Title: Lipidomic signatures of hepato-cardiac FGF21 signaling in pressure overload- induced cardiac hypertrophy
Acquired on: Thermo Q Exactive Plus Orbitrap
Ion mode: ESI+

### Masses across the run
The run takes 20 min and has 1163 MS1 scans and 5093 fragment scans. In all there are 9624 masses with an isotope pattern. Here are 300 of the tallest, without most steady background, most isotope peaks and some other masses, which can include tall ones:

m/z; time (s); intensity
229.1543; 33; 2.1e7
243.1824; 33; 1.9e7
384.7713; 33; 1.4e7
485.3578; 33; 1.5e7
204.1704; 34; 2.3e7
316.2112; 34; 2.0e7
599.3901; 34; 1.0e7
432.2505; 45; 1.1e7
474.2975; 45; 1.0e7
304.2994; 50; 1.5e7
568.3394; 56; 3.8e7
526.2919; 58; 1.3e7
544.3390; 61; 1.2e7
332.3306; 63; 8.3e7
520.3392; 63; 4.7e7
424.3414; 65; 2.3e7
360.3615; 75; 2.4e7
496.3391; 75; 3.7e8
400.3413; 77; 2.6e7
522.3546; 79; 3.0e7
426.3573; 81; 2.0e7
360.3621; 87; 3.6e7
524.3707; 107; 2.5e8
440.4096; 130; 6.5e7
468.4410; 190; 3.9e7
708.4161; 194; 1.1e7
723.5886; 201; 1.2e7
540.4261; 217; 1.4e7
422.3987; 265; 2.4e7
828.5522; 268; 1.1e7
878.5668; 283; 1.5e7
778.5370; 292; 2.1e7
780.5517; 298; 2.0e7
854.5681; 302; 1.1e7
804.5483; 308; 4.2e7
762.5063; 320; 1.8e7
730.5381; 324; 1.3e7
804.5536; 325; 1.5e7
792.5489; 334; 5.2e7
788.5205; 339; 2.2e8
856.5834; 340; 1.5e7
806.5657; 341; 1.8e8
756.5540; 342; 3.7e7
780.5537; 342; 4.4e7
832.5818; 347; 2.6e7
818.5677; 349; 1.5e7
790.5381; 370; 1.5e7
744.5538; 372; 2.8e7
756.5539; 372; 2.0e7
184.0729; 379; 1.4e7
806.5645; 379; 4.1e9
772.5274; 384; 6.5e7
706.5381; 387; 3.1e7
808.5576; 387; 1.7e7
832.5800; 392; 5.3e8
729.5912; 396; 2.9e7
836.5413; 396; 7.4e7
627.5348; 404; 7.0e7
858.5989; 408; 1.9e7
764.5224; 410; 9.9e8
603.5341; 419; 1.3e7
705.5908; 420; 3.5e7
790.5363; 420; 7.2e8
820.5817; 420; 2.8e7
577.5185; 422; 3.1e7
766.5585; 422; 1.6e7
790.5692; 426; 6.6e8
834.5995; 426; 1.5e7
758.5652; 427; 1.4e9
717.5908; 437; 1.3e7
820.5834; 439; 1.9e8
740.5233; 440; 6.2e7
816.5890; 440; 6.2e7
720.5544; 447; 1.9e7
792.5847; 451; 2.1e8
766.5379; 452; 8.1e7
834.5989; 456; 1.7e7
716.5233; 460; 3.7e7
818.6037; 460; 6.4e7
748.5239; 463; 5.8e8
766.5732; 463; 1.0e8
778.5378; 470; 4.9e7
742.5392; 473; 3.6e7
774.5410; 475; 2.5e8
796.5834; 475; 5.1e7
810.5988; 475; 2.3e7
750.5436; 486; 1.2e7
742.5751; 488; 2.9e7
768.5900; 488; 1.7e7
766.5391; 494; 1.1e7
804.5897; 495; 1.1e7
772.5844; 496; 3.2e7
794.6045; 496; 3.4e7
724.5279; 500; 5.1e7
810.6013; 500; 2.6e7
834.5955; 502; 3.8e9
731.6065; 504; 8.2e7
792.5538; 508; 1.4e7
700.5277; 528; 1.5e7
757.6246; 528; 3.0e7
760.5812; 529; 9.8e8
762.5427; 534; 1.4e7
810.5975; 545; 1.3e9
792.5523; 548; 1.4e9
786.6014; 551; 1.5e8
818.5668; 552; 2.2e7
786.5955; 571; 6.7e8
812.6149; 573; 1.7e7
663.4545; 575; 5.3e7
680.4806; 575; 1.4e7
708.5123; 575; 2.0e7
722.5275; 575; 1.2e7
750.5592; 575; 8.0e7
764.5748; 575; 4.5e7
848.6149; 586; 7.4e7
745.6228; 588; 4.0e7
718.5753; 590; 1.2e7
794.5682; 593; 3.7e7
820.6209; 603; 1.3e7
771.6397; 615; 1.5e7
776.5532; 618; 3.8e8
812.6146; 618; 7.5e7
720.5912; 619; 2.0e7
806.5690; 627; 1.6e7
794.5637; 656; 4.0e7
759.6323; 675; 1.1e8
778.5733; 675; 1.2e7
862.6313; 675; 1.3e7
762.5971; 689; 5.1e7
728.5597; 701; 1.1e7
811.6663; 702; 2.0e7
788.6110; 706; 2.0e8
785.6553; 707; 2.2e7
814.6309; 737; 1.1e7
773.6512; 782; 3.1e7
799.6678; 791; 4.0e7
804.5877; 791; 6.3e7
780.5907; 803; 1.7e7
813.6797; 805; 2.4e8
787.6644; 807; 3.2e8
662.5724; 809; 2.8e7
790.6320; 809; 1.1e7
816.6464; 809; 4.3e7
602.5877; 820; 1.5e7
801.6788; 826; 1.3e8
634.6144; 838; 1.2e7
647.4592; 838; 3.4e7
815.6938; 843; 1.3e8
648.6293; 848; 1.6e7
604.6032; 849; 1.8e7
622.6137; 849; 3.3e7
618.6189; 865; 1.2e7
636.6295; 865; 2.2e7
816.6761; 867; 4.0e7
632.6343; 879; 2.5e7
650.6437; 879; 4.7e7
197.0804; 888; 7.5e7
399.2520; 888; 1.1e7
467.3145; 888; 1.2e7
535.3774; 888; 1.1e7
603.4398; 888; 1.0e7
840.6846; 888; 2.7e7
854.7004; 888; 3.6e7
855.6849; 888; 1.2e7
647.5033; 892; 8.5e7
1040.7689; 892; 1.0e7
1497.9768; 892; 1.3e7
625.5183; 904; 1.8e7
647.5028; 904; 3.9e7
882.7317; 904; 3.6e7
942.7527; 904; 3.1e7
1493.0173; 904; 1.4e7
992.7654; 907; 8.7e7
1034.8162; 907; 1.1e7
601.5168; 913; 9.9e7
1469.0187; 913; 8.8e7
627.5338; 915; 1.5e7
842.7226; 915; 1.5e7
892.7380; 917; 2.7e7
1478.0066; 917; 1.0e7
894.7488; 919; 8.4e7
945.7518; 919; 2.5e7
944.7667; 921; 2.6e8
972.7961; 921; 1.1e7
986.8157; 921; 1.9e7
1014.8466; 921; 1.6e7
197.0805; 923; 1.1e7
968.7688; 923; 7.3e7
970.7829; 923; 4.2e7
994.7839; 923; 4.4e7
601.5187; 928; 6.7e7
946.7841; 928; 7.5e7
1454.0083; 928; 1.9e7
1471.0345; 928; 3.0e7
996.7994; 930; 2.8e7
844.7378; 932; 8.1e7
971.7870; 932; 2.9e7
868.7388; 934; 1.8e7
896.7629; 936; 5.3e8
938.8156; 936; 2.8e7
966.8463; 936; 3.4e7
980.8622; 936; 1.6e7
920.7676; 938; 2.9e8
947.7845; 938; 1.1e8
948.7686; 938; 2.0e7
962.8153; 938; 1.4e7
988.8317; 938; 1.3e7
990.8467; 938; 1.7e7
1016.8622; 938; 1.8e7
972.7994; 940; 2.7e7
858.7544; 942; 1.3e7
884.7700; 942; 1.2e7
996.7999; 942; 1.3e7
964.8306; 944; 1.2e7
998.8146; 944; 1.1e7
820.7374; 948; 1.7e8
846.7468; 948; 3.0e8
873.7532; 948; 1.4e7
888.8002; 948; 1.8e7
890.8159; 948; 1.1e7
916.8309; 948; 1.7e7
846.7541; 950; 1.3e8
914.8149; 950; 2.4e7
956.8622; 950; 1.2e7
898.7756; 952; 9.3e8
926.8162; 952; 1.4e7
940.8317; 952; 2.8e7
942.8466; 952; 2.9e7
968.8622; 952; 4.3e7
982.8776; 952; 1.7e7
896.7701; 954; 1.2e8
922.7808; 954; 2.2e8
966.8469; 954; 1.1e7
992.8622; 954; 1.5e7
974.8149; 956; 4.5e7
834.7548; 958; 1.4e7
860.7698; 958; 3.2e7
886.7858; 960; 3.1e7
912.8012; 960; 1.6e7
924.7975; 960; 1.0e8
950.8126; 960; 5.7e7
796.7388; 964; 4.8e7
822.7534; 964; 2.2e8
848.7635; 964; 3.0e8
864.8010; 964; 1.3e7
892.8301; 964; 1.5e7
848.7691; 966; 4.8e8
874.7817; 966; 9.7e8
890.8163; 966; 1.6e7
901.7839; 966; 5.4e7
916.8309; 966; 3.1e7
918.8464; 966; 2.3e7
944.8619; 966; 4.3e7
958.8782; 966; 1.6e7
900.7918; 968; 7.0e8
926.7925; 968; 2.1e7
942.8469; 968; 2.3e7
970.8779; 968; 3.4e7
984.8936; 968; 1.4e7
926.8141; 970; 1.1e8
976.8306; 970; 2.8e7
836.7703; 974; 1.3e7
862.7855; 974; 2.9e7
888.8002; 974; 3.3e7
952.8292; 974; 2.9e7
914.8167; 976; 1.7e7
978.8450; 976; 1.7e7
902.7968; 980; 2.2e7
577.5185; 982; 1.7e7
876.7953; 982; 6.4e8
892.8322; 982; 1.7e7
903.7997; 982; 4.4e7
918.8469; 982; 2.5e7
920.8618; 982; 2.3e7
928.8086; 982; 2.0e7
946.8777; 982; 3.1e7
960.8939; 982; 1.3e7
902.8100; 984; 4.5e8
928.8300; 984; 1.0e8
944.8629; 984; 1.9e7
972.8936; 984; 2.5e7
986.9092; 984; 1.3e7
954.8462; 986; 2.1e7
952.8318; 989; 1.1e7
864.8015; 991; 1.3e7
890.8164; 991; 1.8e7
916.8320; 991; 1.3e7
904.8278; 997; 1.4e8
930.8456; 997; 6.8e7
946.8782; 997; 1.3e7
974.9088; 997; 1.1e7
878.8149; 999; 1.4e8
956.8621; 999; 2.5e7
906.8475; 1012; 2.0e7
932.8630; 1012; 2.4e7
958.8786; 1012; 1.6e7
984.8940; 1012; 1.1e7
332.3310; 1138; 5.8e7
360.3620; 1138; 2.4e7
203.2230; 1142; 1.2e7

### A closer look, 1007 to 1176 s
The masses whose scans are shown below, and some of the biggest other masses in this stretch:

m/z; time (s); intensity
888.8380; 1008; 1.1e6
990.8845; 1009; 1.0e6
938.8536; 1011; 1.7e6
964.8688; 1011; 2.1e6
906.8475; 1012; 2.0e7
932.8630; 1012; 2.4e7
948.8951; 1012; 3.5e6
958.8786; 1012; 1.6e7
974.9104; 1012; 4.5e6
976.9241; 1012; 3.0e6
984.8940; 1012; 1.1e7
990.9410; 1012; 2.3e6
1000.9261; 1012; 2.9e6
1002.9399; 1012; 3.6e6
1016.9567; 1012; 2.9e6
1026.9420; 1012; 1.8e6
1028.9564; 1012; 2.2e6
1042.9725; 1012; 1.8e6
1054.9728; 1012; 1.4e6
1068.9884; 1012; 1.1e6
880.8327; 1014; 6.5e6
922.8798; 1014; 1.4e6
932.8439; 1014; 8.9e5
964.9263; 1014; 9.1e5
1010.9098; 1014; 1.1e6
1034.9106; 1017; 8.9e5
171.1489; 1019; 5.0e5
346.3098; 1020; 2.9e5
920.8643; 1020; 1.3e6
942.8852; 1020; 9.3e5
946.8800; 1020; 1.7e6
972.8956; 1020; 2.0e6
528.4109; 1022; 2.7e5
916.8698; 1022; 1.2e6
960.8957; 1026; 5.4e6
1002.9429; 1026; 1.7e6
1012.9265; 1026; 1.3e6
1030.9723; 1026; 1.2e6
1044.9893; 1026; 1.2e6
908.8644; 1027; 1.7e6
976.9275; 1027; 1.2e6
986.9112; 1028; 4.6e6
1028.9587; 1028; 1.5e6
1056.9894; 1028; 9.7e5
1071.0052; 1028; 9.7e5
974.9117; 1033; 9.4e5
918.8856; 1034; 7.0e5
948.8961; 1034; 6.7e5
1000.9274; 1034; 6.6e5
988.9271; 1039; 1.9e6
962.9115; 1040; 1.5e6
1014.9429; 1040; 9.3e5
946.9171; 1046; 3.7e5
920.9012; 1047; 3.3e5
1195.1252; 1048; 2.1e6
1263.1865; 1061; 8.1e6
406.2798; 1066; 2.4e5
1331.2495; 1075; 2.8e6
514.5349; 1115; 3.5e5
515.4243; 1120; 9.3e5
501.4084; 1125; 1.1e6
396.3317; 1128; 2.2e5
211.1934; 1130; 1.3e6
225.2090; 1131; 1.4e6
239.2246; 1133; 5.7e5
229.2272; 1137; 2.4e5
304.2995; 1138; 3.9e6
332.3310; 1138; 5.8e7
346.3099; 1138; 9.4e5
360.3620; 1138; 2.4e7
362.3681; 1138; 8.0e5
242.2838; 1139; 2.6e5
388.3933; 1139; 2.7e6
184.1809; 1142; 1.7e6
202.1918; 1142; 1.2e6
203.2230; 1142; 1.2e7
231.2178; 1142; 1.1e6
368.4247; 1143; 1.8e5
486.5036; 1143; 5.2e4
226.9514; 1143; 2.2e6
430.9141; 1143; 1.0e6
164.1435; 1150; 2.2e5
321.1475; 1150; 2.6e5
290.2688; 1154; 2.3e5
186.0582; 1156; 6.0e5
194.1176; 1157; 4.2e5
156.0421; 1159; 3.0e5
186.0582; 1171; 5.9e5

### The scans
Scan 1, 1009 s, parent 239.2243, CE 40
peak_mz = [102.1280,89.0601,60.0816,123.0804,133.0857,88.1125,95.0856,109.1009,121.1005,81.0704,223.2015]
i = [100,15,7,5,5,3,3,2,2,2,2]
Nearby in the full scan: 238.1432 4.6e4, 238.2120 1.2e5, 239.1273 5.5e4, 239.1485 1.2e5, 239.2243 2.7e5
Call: Fragments with one fitting formula: 102.1280 C6H16N+, 60.0816 C3H10N+. No formula scored well. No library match. The spectrum may be mixed.

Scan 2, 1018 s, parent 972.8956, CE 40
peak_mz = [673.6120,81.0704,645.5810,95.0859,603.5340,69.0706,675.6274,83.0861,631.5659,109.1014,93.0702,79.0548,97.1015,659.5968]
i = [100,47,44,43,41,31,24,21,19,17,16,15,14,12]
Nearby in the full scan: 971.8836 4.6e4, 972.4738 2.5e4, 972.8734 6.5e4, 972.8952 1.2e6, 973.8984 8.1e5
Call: Lipid: TG 59:3 (C62H114O6, [M+NH4]+).
Annotated peaks:
  675.6274 C44H83O4+
  673.6120 C44H81O4+
  659.5968 C43H79O4+
  645.5810 C42H77O4+
  631.5659 C41H75O4+
  603.5340 C39H71O4+
  109.1014 C8H13+
  97.1015 C7H13+
  95.0859 C7H11+
  93.0702 C7H9+
  83.0861 C6H11+
  81.0704 C6H9+
  79.0548 C6H7+
  69.0706 C5H9+

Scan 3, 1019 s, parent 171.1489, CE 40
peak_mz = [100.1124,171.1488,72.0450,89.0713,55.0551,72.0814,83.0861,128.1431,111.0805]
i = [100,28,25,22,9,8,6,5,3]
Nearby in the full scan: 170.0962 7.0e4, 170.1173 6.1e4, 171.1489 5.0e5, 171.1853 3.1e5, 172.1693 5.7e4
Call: C9H19N2O+; most likely C9H18N2O as [M+H]+. No structure assigned.
Annotated peaks:
  171.1488 C9H19N2O+ (precursor)
  128.1431 C8H18N+ loss of HNCO
  100.1124 C6H14N+ loss of C3H5NO
  89.0713 C3H9N2O+ loss of C6H10
  83.0861 C6H11+ loss of C3H8N2O
  72.0814 C4H10N+ loss of C5H9NO
  72.0450 C3H6NO+ loss of C6H13N
  55.0551 C4H7+
Chance of each structure for C9H18N2O [M+H]+:
  0.04 3-amino-N-cyclohexylpropanamide, NCCC(=O)NC1CCCCC1
  0.04 1-Cyclohexyl-3-ethylurea, CCNC(=O)NC1CCCCC1
  0.03 2-amino-N-cyclohexylpropanamide, CC(N)C(=O)NC1CCCCC1
  0.89 other

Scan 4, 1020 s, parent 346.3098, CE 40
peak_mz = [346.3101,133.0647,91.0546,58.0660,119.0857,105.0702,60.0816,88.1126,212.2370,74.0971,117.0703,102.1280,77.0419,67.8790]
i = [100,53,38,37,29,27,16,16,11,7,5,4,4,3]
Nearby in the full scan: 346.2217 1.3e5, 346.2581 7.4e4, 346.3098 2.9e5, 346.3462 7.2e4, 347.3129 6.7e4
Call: Composition C23H40NO+; not identified further.
Annotated peaks:
  346.3101 C23H40NO+ (precursor)
  212.2370 C14H30N+
  133.0647 C9H9O+
  119.0857 C9H11+
  117.0703 C9H9+
  105.0702 C8H9+
  102.1280 C6H16N+
  91.0546 C7H7+
  88.1126 C5H14N+
  74.0971 C4H12N+
  60.0816 C3H10N+
  58.0660 C3H8N+

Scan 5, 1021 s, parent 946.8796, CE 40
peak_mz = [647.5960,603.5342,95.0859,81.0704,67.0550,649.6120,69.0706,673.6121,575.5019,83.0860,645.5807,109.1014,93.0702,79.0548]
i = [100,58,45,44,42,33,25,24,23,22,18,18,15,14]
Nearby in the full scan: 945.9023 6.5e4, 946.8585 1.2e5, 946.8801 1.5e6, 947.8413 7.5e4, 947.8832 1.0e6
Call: Lipid: TG 57:2 (C60H112O6, [M+NH4]+).
Annotated peaks:
  673.6121 C44H81O4+
  649.6120 C42H81O4+
  647.5960 C42H79O4+
  645.5807 C42H77O4+
  603.5342 C39H71O4+
  575.5019 C37H67O4+
  109.1014 C8H13+
  95.0859 C7H11+
  93.0702 C7H9+
  83.0860 C6H11+
  81.0704 C6H9+
  79.0548 C6H7+
  69.0706 C5H9+
  67.0550 C5H7+

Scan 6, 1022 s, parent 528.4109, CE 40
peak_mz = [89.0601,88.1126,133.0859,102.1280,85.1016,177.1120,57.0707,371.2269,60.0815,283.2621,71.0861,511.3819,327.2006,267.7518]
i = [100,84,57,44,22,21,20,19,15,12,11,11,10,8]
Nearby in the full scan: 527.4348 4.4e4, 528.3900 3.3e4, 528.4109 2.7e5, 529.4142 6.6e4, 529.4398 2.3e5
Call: Composition C26H58NO9+; not identified further.
Annotated peaks:
  371.2269 C16H35O9+
  327.2006 C14H31O8+
  177.1120 C8H17O4+
  133.0859 C6H13O3+
  89.0601 C4H9O2+
  85.1016 C6H13+
  71.0861 C5H11+
  57.0707 C4H9+

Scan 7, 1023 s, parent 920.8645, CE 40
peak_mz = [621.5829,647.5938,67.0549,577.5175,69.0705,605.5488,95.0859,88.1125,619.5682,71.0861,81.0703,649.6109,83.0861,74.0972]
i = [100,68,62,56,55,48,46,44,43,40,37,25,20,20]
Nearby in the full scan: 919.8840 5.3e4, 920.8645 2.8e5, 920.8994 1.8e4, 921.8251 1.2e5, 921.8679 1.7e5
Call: Composition C58H114NO6+; not identified further. Likely class: Glycerolipids.
Annotated peaks:
  621.5829 C40H77O4+
  619.5682 C40H75O4+
  605.5488 C39H73O4+
  95.0859 C7H11+
  83.0861 C6H11+
  81.0703 C6H9+
  71.0861 C5H11+
  69.0705 C5H9+
  67.0549 C5H7+

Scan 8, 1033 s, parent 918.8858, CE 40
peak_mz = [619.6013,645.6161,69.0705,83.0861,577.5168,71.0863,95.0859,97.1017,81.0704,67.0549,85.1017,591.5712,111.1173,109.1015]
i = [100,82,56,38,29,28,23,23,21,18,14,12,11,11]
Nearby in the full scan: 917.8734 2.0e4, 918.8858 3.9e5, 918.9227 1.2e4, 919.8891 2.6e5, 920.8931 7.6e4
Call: C59H116NO5+; most likely C59H112O5 as [M+NH4]+. No structure assigned.
Annotated peaks:
  619.6013 C41H79O3+
  591.5712 C39H75O3+
  111.1173 C8H15+
  109.1015 C8H13+
  97.1017 C7H13+
  95.0859 C7H11+
  85.1017 C6H13+
  83.0861 C6H11+
  81.0704 C6H9+
  71.0863 C5H11+
  69.0705 C5H9+
  67.0549 C5H7+

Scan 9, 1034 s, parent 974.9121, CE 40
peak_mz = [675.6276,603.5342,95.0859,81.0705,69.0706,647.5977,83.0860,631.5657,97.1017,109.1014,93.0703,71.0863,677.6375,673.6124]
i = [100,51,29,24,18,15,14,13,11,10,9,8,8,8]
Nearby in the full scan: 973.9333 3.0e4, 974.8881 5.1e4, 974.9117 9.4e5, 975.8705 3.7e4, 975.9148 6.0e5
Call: Level 3: TG 59:2 | C62H116O6 | [M+NH4]+.
Annotated peaks:
  675.6276 C44H83O4+
  673.6124 C44H81O4+
  647.5977 C42H79O4+
  631.5657 C41H75O4+
  603.5342 C39H71O4+
  109.1014 C8H13+
  97.1017 C7H13+
  95.0859 C7H11+
  93.0703 C7H9+
  83.0860 C6H11+
  81.0705 C6H9+
  71.0863 C5H11+
  69.0706 C5H9+

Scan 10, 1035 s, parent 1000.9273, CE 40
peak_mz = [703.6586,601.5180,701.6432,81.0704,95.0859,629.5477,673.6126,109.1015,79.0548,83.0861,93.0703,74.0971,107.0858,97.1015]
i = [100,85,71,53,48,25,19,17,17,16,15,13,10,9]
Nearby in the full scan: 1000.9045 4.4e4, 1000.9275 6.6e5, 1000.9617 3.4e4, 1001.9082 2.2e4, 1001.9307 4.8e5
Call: Composition C64H122NO6+; not identified further. Likely class: Glycerolipids.
Annotated peaks:
  703.6586 C46H87O4+
  701.6432 C46H85O4+
  673.6126 C44H81O4+
  601.5180 C39H69O4+
  109.1015 C8H13+
  107.0858 C8H11+
  97.1015 C7H13+
  95.0859 C7H11+
  93.0703 C7H9+
  83.0861 C6H11+
  81.0704 C6H9+
  79.0548 C6H7+

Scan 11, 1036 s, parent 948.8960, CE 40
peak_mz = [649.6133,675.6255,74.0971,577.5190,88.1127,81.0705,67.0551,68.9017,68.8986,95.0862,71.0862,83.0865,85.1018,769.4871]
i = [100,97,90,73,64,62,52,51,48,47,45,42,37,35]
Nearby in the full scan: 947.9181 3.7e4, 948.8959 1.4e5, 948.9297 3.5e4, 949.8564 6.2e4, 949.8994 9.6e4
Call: Composition C60H118NO6+; not identified further. Likely class: Glycerolipids.
Annotated peaks:
  649.6133 C42H81O4+
  577.5190 C37H69O4+
  95.0862 C7H11+
  85.1018 C6H13+
  83.0865 C6H11+
  81.0705 C6H9+
  71.0862 C5H11+
  67.0551 C5H7+

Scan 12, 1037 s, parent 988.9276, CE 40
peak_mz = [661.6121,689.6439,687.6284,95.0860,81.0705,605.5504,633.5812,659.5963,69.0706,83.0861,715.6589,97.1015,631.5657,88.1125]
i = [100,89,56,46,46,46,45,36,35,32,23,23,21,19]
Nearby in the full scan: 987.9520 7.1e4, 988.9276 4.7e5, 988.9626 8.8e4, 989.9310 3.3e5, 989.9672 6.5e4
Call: Composition C63H122NO6+; not identified further. Likely class: Glycerolipids.
Annotated peaks:
  715.6589 C47H87O4+
  689.6439 C45H85O4+
  687.6284 C45H83O4+
  661.6121 C43H81O4+
  659.5963 C43H79O4+
  633.5812 C41H77O4+
  631.5657 C41H75O4+
  605.5504 C39H73O4+
  97.1015 C7H13+
  95.0860 C7H11+
  83.0861 C6H11+
  81.0705 C6H9+
  69.0706 C5H9+

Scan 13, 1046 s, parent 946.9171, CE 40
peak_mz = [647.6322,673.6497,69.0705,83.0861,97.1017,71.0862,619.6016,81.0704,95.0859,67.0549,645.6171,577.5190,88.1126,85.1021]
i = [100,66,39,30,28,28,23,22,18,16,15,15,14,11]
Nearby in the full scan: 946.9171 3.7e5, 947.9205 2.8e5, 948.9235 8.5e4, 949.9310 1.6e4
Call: Best ion formula, uncertain: C61H120NO5+.
Annotated peaks:
  673.6497 C45H85O3+
  647.6322 C43H83O3+
  645.6171 C43H81O3+
  619.6016 C41H79O3+
  577.5190 C37H69O4+
  97.1017 C7H13+
  95.0859 C7H11+
  85.1021 C6H13+
  83.0861 C6H11+
  81.0704 C6H9+
  71.0862 C5H11+
  69.0705 C5H9+
  67.0549 C5H7+

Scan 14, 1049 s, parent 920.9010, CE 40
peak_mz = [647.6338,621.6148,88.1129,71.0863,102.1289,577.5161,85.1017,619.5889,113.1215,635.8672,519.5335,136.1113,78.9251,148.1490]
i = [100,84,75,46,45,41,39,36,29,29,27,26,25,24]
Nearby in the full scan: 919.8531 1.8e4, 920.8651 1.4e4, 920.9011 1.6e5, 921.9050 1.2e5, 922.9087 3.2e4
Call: Composition C59H118NO5+; not identified further. Likely class: Glycerolipids.
Annotated peaks:
  647.6338 C43H83O3+
  85.1017 C6H13+
  71.0863 C5H11+

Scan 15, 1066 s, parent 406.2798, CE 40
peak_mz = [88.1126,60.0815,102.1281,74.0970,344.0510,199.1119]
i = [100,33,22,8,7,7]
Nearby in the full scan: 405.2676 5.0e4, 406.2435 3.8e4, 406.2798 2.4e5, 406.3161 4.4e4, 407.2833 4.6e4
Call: The ion is best explained as C20H40NO7+.
Annotated peaks:
  199.1119 C14H15O+

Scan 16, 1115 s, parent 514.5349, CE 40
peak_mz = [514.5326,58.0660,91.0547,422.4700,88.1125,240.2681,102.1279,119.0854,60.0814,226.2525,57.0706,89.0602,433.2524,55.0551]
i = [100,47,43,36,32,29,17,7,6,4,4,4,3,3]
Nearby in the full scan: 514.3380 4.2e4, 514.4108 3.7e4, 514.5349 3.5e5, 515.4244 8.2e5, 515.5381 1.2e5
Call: Fragments with one fitting formula: 119.0854 C9H11+, 102.1279 C6H16N+, 91.0547 C7H7+, 89.0602 C4H9O2+, 88.1125 C5H14N+, 60.0814 C3H10N+, 58.0660 C3H8N+, 57.0706 C4H9+, 55.0551 C4H7+. Often a marker: 91.0547 (benzyl or tropylium); isomers are possible. No formula scored well. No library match.

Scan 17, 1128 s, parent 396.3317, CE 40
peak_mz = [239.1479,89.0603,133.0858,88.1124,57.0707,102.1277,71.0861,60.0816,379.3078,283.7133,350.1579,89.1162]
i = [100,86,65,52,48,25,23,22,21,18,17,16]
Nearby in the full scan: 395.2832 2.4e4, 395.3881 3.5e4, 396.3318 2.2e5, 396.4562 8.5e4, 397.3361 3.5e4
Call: Composition C20H46NO6+; not identified further. Likely class: Organooxygen compounds.
Annotated peaks:
  379.3078 C20H43O6+ loss of NH3
  133.0858 C6H13O3+
  89.0603 C4H9O2+
  71.0861 C5H11+
  57.0707 C4H9+

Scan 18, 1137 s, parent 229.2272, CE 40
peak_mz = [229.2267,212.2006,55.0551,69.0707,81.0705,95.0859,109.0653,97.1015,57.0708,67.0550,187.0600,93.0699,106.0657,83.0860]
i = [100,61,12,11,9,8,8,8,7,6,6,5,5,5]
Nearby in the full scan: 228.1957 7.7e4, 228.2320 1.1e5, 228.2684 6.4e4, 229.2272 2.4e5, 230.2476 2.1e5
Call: C13H29N2O+; most likely C13H28N2O as [M+H]+. No structure assigned.
Annotated peaks:
  229.2267 C13H29N2O+ (precursor)
  212.2006 C13H26NO+ loss of NH3
  109.0653 C7H9O+
  97.1015 C7H13+
  95.0859 C7H11+
  93.0699 C7H9+
  83.0860 C6H11+
  81.0705 C6H9+
  69.0707 C5H9+
  67.0550 C5H7+
  57.0708 C4H9+
  55.0551 C4H7+

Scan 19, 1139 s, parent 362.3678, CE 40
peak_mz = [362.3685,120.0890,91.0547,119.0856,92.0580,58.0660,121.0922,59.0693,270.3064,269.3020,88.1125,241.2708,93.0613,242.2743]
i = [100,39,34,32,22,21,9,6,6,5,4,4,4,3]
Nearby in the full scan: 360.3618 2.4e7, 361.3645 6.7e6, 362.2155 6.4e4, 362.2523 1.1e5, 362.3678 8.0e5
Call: Fragments with one fitting formula: 119.0856 C9H11+, 91.0547 C7H7+, 88.1125 C5H14N+, 58.0660 C3H8N+. Often a marker: 91.0547 (benzyl or tropylium); isomers are possible. No formula scored well. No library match.

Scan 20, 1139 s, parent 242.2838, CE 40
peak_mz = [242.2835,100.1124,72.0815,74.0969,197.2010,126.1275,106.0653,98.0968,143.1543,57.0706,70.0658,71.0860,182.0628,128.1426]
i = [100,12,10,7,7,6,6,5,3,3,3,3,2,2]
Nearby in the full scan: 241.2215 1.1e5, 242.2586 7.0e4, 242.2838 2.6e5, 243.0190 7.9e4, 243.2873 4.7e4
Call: Composition C16H36N+; not identified further. Likely class: Organonitrogen compounds.
Annotated peaks:
  242.2835 C16H36N+ (precursor)
  100.1124 C6H14N+
  74.0969 C4H12N+
  72.0815 C4H10N+
  71.0860 C5H11+
  57.0706 C4H9+

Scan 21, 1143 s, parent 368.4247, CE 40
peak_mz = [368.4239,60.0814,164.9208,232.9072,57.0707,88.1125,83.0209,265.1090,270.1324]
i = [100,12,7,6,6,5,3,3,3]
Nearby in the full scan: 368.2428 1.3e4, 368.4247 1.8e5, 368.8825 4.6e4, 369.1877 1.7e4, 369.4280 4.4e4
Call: Best ion formula, uncertain: C25H54N+.
Annotated peaks:
  368.4239 C25H54N+ (precursor)
  88.1125 C5H14N+
  60.0814 C3H10N+
  57.0707 C4H9+
Chance of each structure for C25H54N [M]+:
  0.34 docosyl(trimethyl)azanium, CCCCCCCCCCCCCCCCCCCCCC[N+](C)(C)C
  0.66 other

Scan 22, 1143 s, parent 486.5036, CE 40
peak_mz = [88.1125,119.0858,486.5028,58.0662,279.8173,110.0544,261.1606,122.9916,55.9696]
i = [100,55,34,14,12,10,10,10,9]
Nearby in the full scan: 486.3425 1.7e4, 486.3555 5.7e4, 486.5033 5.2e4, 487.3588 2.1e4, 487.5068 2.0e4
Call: Formula candidates: C34H64N+ 0.75. Assuming C34H64N+: peaks explained: 119.0858 C9H11+, 88.1125 C5H14N+, 58.0662 C3H8N+. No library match. The spectrum may be mixed.

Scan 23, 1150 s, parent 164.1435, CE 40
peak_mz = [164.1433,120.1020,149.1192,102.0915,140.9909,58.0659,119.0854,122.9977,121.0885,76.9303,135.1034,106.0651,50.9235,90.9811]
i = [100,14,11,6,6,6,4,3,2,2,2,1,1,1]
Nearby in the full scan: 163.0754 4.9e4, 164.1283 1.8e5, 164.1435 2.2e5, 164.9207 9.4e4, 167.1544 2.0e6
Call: Best ion formula, uncertain: C11H18N+. This ion alone may not settle the call. The spectrum may be mixed.

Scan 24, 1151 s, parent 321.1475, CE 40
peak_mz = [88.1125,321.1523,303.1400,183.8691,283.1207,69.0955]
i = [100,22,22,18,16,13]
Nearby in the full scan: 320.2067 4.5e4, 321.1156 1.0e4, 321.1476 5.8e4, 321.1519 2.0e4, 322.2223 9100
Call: Fragments with one fitting formula: 88.1125 C5H14N+. Formula candidates: C13H25N2O5S+ 0.25. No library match. The spectrum may be mixed.

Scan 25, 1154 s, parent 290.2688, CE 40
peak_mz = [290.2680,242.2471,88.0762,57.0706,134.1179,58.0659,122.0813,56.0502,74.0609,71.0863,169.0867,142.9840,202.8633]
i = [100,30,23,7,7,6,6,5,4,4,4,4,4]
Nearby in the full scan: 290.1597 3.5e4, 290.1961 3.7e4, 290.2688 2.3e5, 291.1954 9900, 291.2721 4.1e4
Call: C16H36NO3+; most likely C16H35NO3 as [M+H]+. No structure assigned. Likely class: Organonitrogen compounds.
Annotated peaks:
  290.2680 C16H36NO3+ (precursor)
  134.1179 C6H16NO2+
  122.0813 C4H12NO3+
  88.0762 C4H10NO+
  74.0609 C3H8NO+
  71.0863 C5H11+
  58.0659 C3H8N+
  57.0706 C4H9+
  56.0502 C3H6N+
Chance of each structure for C16H35NO3 [M+H]+:
  0.49 N,N-bis(2-hydroxyethyl)dodecan-1-amine oxide, CCCCCCCCCCCC[N+]([O-])(CCO)CCO
  0.51 other

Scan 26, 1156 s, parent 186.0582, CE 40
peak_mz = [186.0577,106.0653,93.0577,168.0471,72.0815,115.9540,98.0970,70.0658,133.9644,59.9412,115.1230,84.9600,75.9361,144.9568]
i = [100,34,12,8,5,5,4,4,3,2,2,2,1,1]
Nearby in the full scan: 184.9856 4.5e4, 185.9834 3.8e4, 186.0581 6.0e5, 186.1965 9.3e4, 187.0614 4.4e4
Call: Best ion formula, uncertain: C8H12NO2S+. The call may need more than this one scan.
Annotated peaks:
  186.0577 C8H12NO2S+ (precursor)
  106.0653 C7H8N+ loss of CH4O2S
  98.0970 C6H12N+ loss of C2O2S
  93.0577 C6H7N+•
  72.0815 C4H10N+
  70.0658 C4H8N+

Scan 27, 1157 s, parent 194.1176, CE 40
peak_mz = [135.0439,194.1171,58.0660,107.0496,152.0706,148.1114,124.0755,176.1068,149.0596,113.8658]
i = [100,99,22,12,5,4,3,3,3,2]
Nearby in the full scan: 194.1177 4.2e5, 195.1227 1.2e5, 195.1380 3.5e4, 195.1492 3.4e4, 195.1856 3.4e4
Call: Tentatively (4-carboxyphenyl)methyl-trimethylazanium, C[N+](C)(C)Cc1ccc(C(=O)O)cc1 (C11H16NO2, [M]+).
Annotated peaks:
  194.1171 C11H16NO2+ (precursor)
  152.0706 C8H10NO2+ loss of C3H6
  135.0439 C8H7O2+ loss of C3H9N
  107.0496 C7H7O+ loss of C4H9NO
  58.0660 C3H8N+
Chance of each structure for C11H16NO2 [M]+:
  0.57 (4-carboxyphenyl)methyl-trimethylazanium, C[N+](C)(C)Cc1ccc(C(=O)O)cc1
  0.06 (3-carboxyphenyl)methyl-trimethylazanium, C[N+](C)(C)Cc1cccc(C(=O)O)c1
  0.37 other

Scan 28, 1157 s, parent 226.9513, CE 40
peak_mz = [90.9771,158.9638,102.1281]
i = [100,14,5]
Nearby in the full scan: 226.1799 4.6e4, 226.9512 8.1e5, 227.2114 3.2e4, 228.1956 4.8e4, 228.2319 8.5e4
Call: Likely salt cluster ion.

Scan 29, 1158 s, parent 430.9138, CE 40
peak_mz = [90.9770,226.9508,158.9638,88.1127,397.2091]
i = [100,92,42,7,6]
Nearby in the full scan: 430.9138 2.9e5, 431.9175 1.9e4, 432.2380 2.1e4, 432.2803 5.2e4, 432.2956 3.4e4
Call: Likely salt cluster ion.

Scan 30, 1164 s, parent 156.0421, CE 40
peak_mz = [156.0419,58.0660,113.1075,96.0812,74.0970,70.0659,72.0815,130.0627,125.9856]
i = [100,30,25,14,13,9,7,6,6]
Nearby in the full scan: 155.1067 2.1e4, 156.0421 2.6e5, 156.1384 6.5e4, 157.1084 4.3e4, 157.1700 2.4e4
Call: Neutral losses: H3PO4 to 58.0660. Fragments with one fitting formula: 72.0815 C4H10N+, 58.0660 C3H8N+. No formula scored well. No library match.

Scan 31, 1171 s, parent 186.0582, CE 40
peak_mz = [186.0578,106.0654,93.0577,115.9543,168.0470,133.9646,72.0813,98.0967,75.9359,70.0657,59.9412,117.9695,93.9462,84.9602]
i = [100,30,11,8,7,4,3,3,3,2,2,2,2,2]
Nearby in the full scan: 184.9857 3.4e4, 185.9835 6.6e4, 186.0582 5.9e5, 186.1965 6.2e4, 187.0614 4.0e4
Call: Best ion formula, uncertain: C8H12NO2S+. The call may need more than this one scan.
Annotated peaks:
  186.0578 C8H12NO2S+ (precursor)
  106.0654 C7H8N+ loss of CH4O2S
  98.0967 C6H12N+ loss of C2O2S
  93.0577 C6H7N+•
  72.0813 C4H10N+
  70.0657 C4H8N+

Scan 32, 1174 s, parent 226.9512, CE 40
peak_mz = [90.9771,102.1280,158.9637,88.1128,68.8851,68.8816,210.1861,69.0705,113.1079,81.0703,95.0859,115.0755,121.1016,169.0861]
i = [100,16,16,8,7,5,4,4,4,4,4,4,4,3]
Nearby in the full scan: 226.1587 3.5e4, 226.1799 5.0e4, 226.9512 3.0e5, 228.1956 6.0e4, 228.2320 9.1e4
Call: Likely salt cluster ion.

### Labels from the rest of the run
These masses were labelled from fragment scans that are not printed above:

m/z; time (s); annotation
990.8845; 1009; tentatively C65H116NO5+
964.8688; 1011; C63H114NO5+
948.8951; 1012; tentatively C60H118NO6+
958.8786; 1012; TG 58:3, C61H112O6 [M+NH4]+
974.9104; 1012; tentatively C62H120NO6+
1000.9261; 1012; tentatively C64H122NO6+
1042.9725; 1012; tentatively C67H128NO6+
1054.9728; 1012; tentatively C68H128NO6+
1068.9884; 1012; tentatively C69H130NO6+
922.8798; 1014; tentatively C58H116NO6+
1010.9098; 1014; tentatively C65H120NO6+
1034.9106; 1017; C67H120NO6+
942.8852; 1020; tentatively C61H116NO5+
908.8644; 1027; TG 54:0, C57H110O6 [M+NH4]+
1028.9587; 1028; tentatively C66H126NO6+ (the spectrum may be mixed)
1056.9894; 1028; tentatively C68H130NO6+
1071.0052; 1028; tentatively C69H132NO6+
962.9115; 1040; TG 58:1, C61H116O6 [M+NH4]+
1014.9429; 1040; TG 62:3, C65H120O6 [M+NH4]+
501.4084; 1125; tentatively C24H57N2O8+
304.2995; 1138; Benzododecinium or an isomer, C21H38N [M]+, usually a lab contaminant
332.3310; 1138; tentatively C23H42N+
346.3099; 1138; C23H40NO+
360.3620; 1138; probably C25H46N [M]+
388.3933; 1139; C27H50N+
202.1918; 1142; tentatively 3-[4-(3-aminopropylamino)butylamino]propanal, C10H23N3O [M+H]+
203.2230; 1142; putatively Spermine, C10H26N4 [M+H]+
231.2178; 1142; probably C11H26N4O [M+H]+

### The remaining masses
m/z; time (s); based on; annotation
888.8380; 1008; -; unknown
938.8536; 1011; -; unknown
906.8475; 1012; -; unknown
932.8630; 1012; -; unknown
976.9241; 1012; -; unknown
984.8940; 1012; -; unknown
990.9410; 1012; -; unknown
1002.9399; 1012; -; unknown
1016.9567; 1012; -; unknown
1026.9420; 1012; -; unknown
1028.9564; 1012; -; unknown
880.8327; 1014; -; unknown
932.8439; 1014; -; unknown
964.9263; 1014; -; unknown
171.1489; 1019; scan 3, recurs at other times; probably C9H18N2O [M+H]+ (perhaps background, or a peak's tail)
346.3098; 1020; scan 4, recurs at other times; C23H40NO+ (perhaps background, or a peak's tail)
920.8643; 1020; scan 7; C58H114NO6+
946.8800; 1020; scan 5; TG 57:2, C60H112O6 [M+NH4]+
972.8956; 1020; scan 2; TG 59:3, C62H114O6 [M+NH4]+
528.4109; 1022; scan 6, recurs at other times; C26H58NO9+ (perhaps background, or a peak's tail)
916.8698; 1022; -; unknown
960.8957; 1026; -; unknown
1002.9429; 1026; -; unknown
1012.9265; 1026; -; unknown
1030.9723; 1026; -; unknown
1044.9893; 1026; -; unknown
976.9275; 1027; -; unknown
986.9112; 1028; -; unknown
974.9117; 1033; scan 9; TG 59:2, C62H116O6 [M+NH4]+
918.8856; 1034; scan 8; probably C59H112O5 [M+NH4]+
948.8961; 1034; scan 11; C60H118NO6+
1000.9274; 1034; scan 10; C64H122NO6+
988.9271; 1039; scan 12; C63H122NO6+
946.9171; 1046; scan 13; tentatively C61H120NO5+
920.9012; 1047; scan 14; C59H118NO5+
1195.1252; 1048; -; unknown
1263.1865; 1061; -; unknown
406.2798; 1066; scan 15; C20H40NO7+
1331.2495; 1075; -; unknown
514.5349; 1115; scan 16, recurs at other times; unknown (perhaps background, or a peak's tail)
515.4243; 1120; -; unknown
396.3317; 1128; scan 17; C20H46NO6+
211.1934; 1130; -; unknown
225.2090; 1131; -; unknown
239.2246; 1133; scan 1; unknown
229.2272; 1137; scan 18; probably C13H28N2O [M+H]+
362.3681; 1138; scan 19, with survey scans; probably an isotope peak of 360.3620
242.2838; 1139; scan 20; C16H36N+
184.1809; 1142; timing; probably [M+H-H2O]+ of the molecule that gives 202.1918 (tentatively 3-[4-(3-aminopropylamino)butylamino]propanal)
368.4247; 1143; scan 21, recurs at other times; tentatively C25H54N+ (perhaps background, or a peak's tail)
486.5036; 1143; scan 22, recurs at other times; unknown (perhaps background, or a peak's tail)
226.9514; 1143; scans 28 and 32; probably a salt cluster ion
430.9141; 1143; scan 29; probably a salt cluster ion
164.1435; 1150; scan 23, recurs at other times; tentatively C11H18N+ (the spectrum may be mixed) (perhaps background, or a peak's tail)
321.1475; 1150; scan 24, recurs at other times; unknown (perhaps background, or a peak's tail)
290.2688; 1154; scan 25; probably C16H35NO3 [M+H]+
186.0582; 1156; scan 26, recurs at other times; tentatively C8H12NO2S+ (perhaps background, or a peak's tail)
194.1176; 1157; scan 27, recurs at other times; tentatively (4-carboxyphenyl)methyl-trimethylazanium, C11H16NO2 [M]+, usually a lab contaminant (perhaps background, or a peak's tail)
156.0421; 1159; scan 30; unknown
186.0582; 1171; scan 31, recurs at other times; tentatively C8H12NO2S+ (perhaps background, or a peak's tail)

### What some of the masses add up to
- At 1142 s, 2 masses probably come from one molecule, tentatively 3-[4-(3-aminopropylamino)butylamino]propanal (C10H23N3O): 202.1918 [M+H]+ and 184.1809 [M+H-H2O]+.